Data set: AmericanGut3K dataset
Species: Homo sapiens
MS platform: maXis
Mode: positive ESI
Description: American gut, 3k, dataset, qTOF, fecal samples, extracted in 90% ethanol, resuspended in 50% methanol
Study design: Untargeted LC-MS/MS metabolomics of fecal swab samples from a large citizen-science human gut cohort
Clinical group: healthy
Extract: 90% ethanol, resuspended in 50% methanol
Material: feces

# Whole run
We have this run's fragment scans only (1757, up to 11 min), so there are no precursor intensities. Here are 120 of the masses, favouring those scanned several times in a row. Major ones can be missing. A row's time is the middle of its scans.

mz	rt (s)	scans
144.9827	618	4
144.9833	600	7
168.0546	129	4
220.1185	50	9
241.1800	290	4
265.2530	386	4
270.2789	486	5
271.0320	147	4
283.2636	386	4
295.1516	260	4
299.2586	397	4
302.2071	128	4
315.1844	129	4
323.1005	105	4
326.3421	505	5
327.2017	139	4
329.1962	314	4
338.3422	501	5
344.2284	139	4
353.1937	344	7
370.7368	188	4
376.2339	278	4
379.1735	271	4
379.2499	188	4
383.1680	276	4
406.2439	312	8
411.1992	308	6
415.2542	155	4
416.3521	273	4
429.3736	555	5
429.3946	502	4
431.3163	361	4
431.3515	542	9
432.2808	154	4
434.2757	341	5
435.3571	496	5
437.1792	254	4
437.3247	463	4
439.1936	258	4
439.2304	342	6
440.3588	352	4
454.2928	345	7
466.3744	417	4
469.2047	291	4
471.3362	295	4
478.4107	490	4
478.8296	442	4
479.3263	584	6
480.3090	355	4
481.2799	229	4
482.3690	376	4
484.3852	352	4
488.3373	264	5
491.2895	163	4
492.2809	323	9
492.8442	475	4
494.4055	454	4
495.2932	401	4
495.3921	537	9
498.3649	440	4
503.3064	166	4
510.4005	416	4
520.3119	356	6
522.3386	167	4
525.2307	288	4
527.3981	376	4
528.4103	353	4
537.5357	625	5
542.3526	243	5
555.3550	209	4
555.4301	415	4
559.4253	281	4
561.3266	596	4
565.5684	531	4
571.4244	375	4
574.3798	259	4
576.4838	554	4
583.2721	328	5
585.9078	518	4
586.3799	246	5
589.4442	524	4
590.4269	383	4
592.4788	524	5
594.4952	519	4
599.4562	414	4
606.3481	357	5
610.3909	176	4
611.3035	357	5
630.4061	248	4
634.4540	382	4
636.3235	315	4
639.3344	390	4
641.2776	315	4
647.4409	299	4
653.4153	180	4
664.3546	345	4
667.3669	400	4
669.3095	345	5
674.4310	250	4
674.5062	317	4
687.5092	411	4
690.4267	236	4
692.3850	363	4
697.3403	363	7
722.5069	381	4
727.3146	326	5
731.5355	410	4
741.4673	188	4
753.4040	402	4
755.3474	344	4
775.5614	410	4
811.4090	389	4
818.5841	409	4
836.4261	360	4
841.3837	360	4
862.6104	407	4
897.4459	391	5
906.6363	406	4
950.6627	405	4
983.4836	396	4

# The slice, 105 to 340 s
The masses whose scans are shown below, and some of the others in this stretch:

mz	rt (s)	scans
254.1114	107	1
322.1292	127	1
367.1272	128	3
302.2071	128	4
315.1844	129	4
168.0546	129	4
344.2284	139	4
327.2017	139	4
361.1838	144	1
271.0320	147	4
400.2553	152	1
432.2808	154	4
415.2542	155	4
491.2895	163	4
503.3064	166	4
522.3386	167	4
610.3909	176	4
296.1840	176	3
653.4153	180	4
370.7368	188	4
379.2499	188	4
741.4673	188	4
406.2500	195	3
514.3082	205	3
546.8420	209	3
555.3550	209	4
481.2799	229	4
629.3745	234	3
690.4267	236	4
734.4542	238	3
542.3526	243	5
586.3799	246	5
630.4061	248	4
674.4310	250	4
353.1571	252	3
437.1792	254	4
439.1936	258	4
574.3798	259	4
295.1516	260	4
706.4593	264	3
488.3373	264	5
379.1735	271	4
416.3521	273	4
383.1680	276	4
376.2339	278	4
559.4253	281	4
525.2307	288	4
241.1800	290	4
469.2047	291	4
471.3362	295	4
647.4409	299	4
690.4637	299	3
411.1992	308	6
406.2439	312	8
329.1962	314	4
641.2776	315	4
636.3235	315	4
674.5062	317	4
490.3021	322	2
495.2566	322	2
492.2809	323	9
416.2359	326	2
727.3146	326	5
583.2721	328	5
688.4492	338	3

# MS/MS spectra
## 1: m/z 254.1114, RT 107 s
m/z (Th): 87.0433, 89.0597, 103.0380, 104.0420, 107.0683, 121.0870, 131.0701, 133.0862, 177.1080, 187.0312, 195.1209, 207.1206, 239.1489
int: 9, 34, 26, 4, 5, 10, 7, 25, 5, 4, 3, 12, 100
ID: Fragments with one fitting formula: 103.0380 C4H7O3+, 89.0597 C4H9O2+, 87.0433 C4H7O2+. Commonly read as 89.0597 (polyethylene glycol unit), though other structures fit.

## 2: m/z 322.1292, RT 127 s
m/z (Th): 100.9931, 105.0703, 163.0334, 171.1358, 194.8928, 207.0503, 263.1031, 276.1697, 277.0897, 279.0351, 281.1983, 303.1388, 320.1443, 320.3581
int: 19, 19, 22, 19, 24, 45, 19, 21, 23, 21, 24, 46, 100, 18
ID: Tentative composition C17H16N5O2+. This scan alone may not settle the call.

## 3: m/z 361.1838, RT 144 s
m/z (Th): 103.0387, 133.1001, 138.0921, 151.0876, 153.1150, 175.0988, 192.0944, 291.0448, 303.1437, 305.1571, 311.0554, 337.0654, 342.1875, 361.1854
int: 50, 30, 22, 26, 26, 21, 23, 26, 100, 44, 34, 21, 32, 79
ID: Fragments with one fitting formula: 138.0921 C8H12NO+, 103.0387 C4H7O3+.

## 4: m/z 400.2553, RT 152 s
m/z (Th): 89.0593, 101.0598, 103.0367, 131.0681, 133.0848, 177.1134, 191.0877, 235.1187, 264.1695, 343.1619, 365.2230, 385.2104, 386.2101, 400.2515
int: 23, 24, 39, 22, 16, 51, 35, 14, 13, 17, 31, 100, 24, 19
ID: Fragments with one fitting formula: 101.0598 C5H9O2+, 89.0593 C4H9O2+. Commonly read as 89.0593 (polyethylene glycol unit), though other structures fit.

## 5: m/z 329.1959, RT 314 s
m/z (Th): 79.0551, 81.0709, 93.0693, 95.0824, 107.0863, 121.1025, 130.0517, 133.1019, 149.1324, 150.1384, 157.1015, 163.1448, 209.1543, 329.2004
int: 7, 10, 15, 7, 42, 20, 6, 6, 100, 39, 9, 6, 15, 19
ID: Mass differences fit C6H12O6 to 149.1324. Ion C17H29O6+, likely [M+H]+ of C17H28O6; structure open. This scan alone may not settle the call.

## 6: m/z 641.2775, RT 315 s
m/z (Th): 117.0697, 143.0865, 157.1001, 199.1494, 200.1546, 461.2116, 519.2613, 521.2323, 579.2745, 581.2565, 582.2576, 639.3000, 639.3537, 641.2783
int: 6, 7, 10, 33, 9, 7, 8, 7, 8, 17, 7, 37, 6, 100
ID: Mass differences fit C2H4O2 to 581.2565, C6H12O6 to 461.2116. Fragments with one fitting formula: 157.1001 C12H13+, 117.0697 C9H9+.

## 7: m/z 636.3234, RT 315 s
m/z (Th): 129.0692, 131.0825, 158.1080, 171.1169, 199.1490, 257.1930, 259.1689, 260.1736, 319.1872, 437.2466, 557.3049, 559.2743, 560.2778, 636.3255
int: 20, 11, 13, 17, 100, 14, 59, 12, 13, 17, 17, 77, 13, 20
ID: Fragments with one fitting formula: 171.1169 C13H15+, 129.0692 C10H9+.

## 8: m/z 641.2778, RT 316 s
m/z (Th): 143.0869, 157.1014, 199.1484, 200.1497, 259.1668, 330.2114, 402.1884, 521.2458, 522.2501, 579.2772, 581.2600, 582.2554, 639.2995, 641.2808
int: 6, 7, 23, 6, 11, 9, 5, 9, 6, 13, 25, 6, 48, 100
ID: Fragments with one fitting formula: 157.1014 C12H13+.

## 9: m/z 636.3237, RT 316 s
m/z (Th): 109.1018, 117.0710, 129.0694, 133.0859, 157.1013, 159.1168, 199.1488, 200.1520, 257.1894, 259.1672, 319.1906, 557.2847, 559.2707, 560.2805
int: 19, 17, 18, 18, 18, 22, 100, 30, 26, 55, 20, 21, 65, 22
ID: Fragments with one fitting formula: 159.1168 C12H15+, 157.1013 C12H13+, 129.0694 C10H9+, 109.1018 C8H13+.

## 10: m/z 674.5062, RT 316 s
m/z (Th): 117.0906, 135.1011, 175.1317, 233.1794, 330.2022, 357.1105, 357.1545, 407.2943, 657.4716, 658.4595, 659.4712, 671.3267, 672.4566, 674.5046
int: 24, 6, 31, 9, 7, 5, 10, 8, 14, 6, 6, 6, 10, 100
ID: Composition C33H72NO12+; not identified further. This scan alone may not settle the call.

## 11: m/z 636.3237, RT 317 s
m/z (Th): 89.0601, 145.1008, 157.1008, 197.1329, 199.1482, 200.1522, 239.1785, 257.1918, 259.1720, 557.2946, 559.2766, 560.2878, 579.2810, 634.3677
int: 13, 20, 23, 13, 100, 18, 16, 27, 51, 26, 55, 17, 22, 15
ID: Fragments with one fitting formula: 157.1008 C12H13+, 145.1008 C11H13+, 89.0601 C4H9O2+.

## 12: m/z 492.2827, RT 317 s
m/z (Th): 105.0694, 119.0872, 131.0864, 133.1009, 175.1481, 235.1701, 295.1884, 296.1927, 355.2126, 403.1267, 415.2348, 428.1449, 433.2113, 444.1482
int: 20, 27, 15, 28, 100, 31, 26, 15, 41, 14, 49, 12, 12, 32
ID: Ion C23H42NO10+, likely [M+NH4]+ of C23H38O10; structure open. This scan alone may not settle the call.

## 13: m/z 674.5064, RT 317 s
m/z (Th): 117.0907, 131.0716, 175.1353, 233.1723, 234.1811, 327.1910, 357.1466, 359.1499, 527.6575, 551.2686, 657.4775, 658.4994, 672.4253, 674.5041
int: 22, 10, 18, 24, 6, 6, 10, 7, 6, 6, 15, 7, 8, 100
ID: Mass differences fit NH3 to 657.4775. Composition C33H72NO12+; not identified further. This scan alone may not settle the call.

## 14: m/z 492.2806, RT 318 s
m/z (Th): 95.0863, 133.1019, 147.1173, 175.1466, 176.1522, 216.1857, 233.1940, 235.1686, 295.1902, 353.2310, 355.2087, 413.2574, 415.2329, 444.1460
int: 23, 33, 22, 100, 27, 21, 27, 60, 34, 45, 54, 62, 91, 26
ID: Composition C23H42NO10+; not identified further.

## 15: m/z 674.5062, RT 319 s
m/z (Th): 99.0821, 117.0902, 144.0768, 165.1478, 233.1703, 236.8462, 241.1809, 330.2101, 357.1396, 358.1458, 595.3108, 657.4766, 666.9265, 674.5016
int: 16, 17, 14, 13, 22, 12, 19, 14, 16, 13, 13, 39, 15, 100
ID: Mass differences fit NH3 to 657.4766. Composition C33H72NO12+; not identified further. This scan alone may not settle the call.

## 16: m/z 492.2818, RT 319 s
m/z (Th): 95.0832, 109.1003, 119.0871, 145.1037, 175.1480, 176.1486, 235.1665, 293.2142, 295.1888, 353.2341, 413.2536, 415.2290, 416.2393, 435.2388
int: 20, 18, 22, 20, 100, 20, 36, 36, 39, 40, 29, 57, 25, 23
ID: Composition C23H42NO10+; not identified further. This scan alone may not settle the call.

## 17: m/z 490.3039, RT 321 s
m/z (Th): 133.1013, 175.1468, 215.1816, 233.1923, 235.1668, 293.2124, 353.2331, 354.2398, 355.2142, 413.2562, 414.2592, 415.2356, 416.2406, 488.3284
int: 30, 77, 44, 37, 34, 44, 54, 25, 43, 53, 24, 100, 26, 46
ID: Tentative composition C24H44NO9+. This scan alone may not settle the call.

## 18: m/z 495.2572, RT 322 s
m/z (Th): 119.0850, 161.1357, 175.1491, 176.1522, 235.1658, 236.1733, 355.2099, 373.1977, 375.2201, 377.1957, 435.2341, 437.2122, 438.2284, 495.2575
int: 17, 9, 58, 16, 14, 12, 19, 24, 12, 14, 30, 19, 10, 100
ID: Mass differences fit C2H4O2 to 435.2341. Tentative composition C24H40NaO9+. This scan alone may not settle the call.

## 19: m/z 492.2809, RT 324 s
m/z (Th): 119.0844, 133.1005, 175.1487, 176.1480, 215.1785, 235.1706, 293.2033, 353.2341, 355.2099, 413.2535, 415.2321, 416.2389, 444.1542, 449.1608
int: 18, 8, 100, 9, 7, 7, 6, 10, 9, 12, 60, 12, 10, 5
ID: Ion C23H42NO10+, likely [M+NH4]+ of C23H38O10; structure open. Likely class: Carboxylic acids and derivatives.
Ranked candidates for C23H38O10 [M+NH4]+:
  (4,6,7,9-tetraacetyloxy-5-propyldecan-2-yl) acetate, CCCC(C(CC(C)OC(C)=O)OC(C)=O)C(OC(C)=O)C(CC(C)OC(C)=O)OC(C)=O 9%
  CCCC(CC(CC(CC(CC(C)OC(C)=O)OC(C)=O)OC(C)=O)OC(C)=O)OC(C)=O (in silico) 5%
  none of these 86%

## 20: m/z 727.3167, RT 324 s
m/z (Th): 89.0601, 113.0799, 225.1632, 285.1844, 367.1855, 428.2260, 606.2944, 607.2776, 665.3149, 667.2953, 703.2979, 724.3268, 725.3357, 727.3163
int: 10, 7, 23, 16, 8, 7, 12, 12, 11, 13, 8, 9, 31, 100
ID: Mass differences fit C2H4O2 to 667.2953. Tentative composition C33H52NaO16+. Another ion of the same compound would help confirm this.

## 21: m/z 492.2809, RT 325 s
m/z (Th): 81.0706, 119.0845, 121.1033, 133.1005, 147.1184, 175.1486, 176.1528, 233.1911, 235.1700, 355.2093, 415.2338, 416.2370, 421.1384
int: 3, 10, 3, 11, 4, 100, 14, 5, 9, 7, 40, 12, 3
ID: Ion C23H42NO10+, likely [M+NH4]+ of C23H38O10; structure open. Likely class: Carboxylic acids and derivatives.
Ranked candidates for C23H38O10 [M+NH4]+:
  (4,6,7,9-tetraacetyloxy-5-propyldecan-2-yl) acetate, CCCC(C(CC(C)OC(C)=O)OC(C)=O)C(OC(C)=O)C(CC(C)OC(C)=O)OC(C)=O 9%
  CCCC(CC(CC(CC(CC(C)OC(C)=O)OC(C)=O)OC(C)=O)OC(C)=O)OC(C)=O (in silico) 5%
  none of these 86%

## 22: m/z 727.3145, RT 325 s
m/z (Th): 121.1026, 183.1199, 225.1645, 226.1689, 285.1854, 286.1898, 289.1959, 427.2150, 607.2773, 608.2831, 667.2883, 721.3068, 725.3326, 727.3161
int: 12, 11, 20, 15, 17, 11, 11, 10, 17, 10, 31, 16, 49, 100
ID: Tentative composition C33H52NaO16+. Another ion of the same compound would help confirm this.

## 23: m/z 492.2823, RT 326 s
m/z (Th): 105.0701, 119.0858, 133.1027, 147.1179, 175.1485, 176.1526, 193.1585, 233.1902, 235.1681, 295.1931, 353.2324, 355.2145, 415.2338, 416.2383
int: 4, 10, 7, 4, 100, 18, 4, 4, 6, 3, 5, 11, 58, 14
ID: Ion C23H42NO10+, likely [M+NH4]+ of C23H38O10; structure open. Likely class: Carboxylic acids and derivatives.
Ranked candidates for C23H38O10 [M+NH4]+:
  (4,6,7,9-tetraacetyloxy-5-propyldecan-2-yl) acetate, CCCC(C(CC(C)OC(C)=O)OC(C)=O)C(OC(C)=O)C(CC(C)OC(C)=O)OC(C)=O 9%
  CCCC(CC(CC(CC(CC(C)OC(C)=O)OC(C)=O)OC(C)=O)OC(C)=O)OC(C)=O (in silico) 5%
  none of these 86%

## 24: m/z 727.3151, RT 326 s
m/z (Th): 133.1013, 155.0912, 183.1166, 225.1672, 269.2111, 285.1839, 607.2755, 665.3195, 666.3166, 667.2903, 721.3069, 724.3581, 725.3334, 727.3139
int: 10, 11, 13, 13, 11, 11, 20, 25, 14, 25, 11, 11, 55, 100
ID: Mass differences fit C2H4O2 to 667.2903. Tentative composition C33H52NaO16+. Another ion of the same compound would help confirm this.

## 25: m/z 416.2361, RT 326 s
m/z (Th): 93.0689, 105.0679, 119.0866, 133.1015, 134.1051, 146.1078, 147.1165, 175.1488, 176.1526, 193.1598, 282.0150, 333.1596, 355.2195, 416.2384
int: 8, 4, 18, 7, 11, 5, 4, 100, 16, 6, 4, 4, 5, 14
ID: Ion C23H34N3O2S+, likely [M+H]+ of C23H33N3O2S; structure open.
Ranked candidates for C23H33N3O2S [M+H]+:
  Cc1cc(C(C)(C)C)cc(C)c1CN1CCN(c2ccc(S(N)(=O)=O)cc2)CC1 53%
  none of these 47%

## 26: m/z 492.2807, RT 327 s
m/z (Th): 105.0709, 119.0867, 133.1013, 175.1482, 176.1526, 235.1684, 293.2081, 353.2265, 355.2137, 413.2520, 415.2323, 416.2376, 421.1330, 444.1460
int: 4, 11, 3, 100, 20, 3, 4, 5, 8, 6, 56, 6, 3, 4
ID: Ion C23H42NO10+, likely [M+NH4]+ of C23H38O10; structure open. Likely class: Carboxylic acids and derivatives.
Ranked candidates for C23H38O10 [M+NH4]+:
  (4,6,7,9-tetraacetyloxy-5-propyldecan-2-yl) acetate, CCCC(C(CC(C)OC(C)=O)OC(C)=O)C(OC(C)=O)C(CC(C)OC(C)=O)OC(C)=O 9%
  CCCC(CC(CC(CC(CC(C)OC(C)=O)OC(C)=O)OC(C)=O)OC(C)=O)OC(C)=O (in silico) 5%
  none of these 86%

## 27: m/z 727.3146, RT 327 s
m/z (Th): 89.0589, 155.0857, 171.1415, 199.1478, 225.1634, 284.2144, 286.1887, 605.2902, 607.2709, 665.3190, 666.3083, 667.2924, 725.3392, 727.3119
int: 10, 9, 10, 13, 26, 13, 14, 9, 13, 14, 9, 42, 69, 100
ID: Mass differences fit C2H4O2 to 667.2924. Tentative composition C33H52NaO16+. Another ion of the same compound would help confirm this.

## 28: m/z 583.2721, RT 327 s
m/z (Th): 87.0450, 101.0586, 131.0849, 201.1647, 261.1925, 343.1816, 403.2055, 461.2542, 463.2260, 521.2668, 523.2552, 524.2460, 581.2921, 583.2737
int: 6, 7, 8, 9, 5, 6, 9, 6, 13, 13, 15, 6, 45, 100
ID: Mass differences fit C6H12O6 to 403.2055. Tentative composition C27H44NaO12+. This scan alone may not settle the call.

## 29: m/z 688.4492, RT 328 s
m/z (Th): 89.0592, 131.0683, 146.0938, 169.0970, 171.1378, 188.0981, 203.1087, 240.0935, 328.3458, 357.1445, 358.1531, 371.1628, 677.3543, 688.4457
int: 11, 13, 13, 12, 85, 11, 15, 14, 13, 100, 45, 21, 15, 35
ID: Tentative composition C32H66NO14+. This scan alone may not settle the call.

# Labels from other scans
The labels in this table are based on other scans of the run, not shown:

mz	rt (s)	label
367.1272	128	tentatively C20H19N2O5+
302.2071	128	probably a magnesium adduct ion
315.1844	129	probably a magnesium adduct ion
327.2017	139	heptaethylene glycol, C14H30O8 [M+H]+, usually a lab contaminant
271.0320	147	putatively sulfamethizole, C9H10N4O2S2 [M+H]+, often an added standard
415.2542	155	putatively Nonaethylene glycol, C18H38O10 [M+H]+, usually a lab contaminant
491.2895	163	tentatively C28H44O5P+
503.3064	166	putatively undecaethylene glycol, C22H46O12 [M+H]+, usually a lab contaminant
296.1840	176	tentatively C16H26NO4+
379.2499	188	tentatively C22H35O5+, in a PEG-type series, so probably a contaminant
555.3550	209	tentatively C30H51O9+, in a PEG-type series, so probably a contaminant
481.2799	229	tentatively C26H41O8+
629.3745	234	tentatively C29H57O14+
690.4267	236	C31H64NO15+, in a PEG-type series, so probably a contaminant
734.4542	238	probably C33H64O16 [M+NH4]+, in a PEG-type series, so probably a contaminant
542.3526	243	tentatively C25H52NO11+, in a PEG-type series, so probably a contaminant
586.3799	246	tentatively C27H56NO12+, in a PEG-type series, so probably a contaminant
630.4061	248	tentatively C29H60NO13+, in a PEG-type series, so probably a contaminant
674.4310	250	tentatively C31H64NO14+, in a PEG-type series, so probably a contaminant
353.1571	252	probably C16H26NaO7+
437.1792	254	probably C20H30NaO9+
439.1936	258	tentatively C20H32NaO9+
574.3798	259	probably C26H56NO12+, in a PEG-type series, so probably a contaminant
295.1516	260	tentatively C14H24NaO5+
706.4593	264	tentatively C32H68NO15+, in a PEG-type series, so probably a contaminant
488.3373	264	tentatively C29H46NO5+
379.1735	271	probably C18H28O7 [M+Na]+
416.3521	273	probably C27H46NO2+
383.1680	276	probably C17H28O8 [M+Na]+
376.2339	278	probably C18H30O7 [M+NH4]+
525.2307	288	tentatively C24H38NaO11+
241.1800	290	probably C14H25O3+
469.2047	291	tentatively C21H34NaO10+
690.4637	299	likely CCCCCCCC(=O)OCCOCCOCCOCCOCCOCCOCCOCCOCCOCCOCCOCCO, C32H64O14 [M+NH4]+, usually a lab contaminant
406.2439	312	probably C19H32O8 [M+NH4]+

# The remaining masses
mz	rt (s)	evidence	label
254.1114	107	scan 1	unknown
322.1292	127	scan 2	tentatively C17H16N5O2+
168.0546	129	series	likely an ethoxylated polymer, one of a series with steps of C2H4O
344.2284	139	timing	probably [M+NH4]+ of the molecule that gives 327.2017 (heptaethylene glycol), usually a lab contaminant
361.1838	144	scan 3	unknown
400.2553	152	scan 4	unknown
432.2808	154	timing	probably [M+NH4]+ of the molecule that gives 415.2542 (putatively Nonaethylene glycol), usually a lab contaminant
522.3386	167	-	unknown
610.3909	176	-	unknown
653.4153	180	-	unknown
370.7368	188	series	likely an ethoxylated polymer, one of a series with steps of C2H4O
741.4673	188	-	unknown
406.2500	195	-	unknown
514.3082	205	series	likely an ethoxylated polymer, one of a series with steps of C2H4O
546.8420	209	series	likely an ethoxylated polymer, one of a series with steps of C2H4O
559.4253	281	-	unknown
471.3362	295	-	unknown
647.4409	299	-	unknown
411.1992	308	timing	probably [M+Na]+ of the molecule that gives 406.2439 (C19H32O8)
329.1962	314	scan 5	probably C17H28O6 [M+H]+
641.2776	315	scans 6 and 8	unknown
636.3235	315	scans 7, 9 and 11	unknown
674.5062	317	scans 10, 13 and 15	probably C33H72NO12+
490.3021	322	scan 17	tentatively C24H44NO9+
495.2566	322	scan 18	tentatively C24H40NaO9+
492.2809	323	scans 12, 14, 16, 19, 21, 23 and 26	probably C23H38O10 [M+NH4]+
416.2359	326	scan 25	probably C23H33N3O2S [M+H]+
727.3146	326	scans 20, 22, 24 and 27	tentatively C33H52NaO16+
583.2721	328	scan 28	tentatively C27H44NaO12+
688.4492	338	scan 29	tentatively C32H66NO14+, in a PEG-type series, so probably a contaminant

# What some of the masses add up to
- At 139 s, 2 masses probably come from one molecule, heptaethylene glycol (C14H30O8), usually a lab contaminant: 327.2017 [M+H]+ and 344.2284 [M+NH4]+.
- At 155 s, 2 masses probably come from one molecule, putatively Nonaethylene glycol (C18H38O10), usually a lab contaminant: 415.2542 [M+H]+ and 432.2808 [M+NH4]+.
- At 312 s, 2 masses probably come from one molecule, C19H32O8: 406.2439 [M+NH4]+ and 411.1992 [M+Na]+.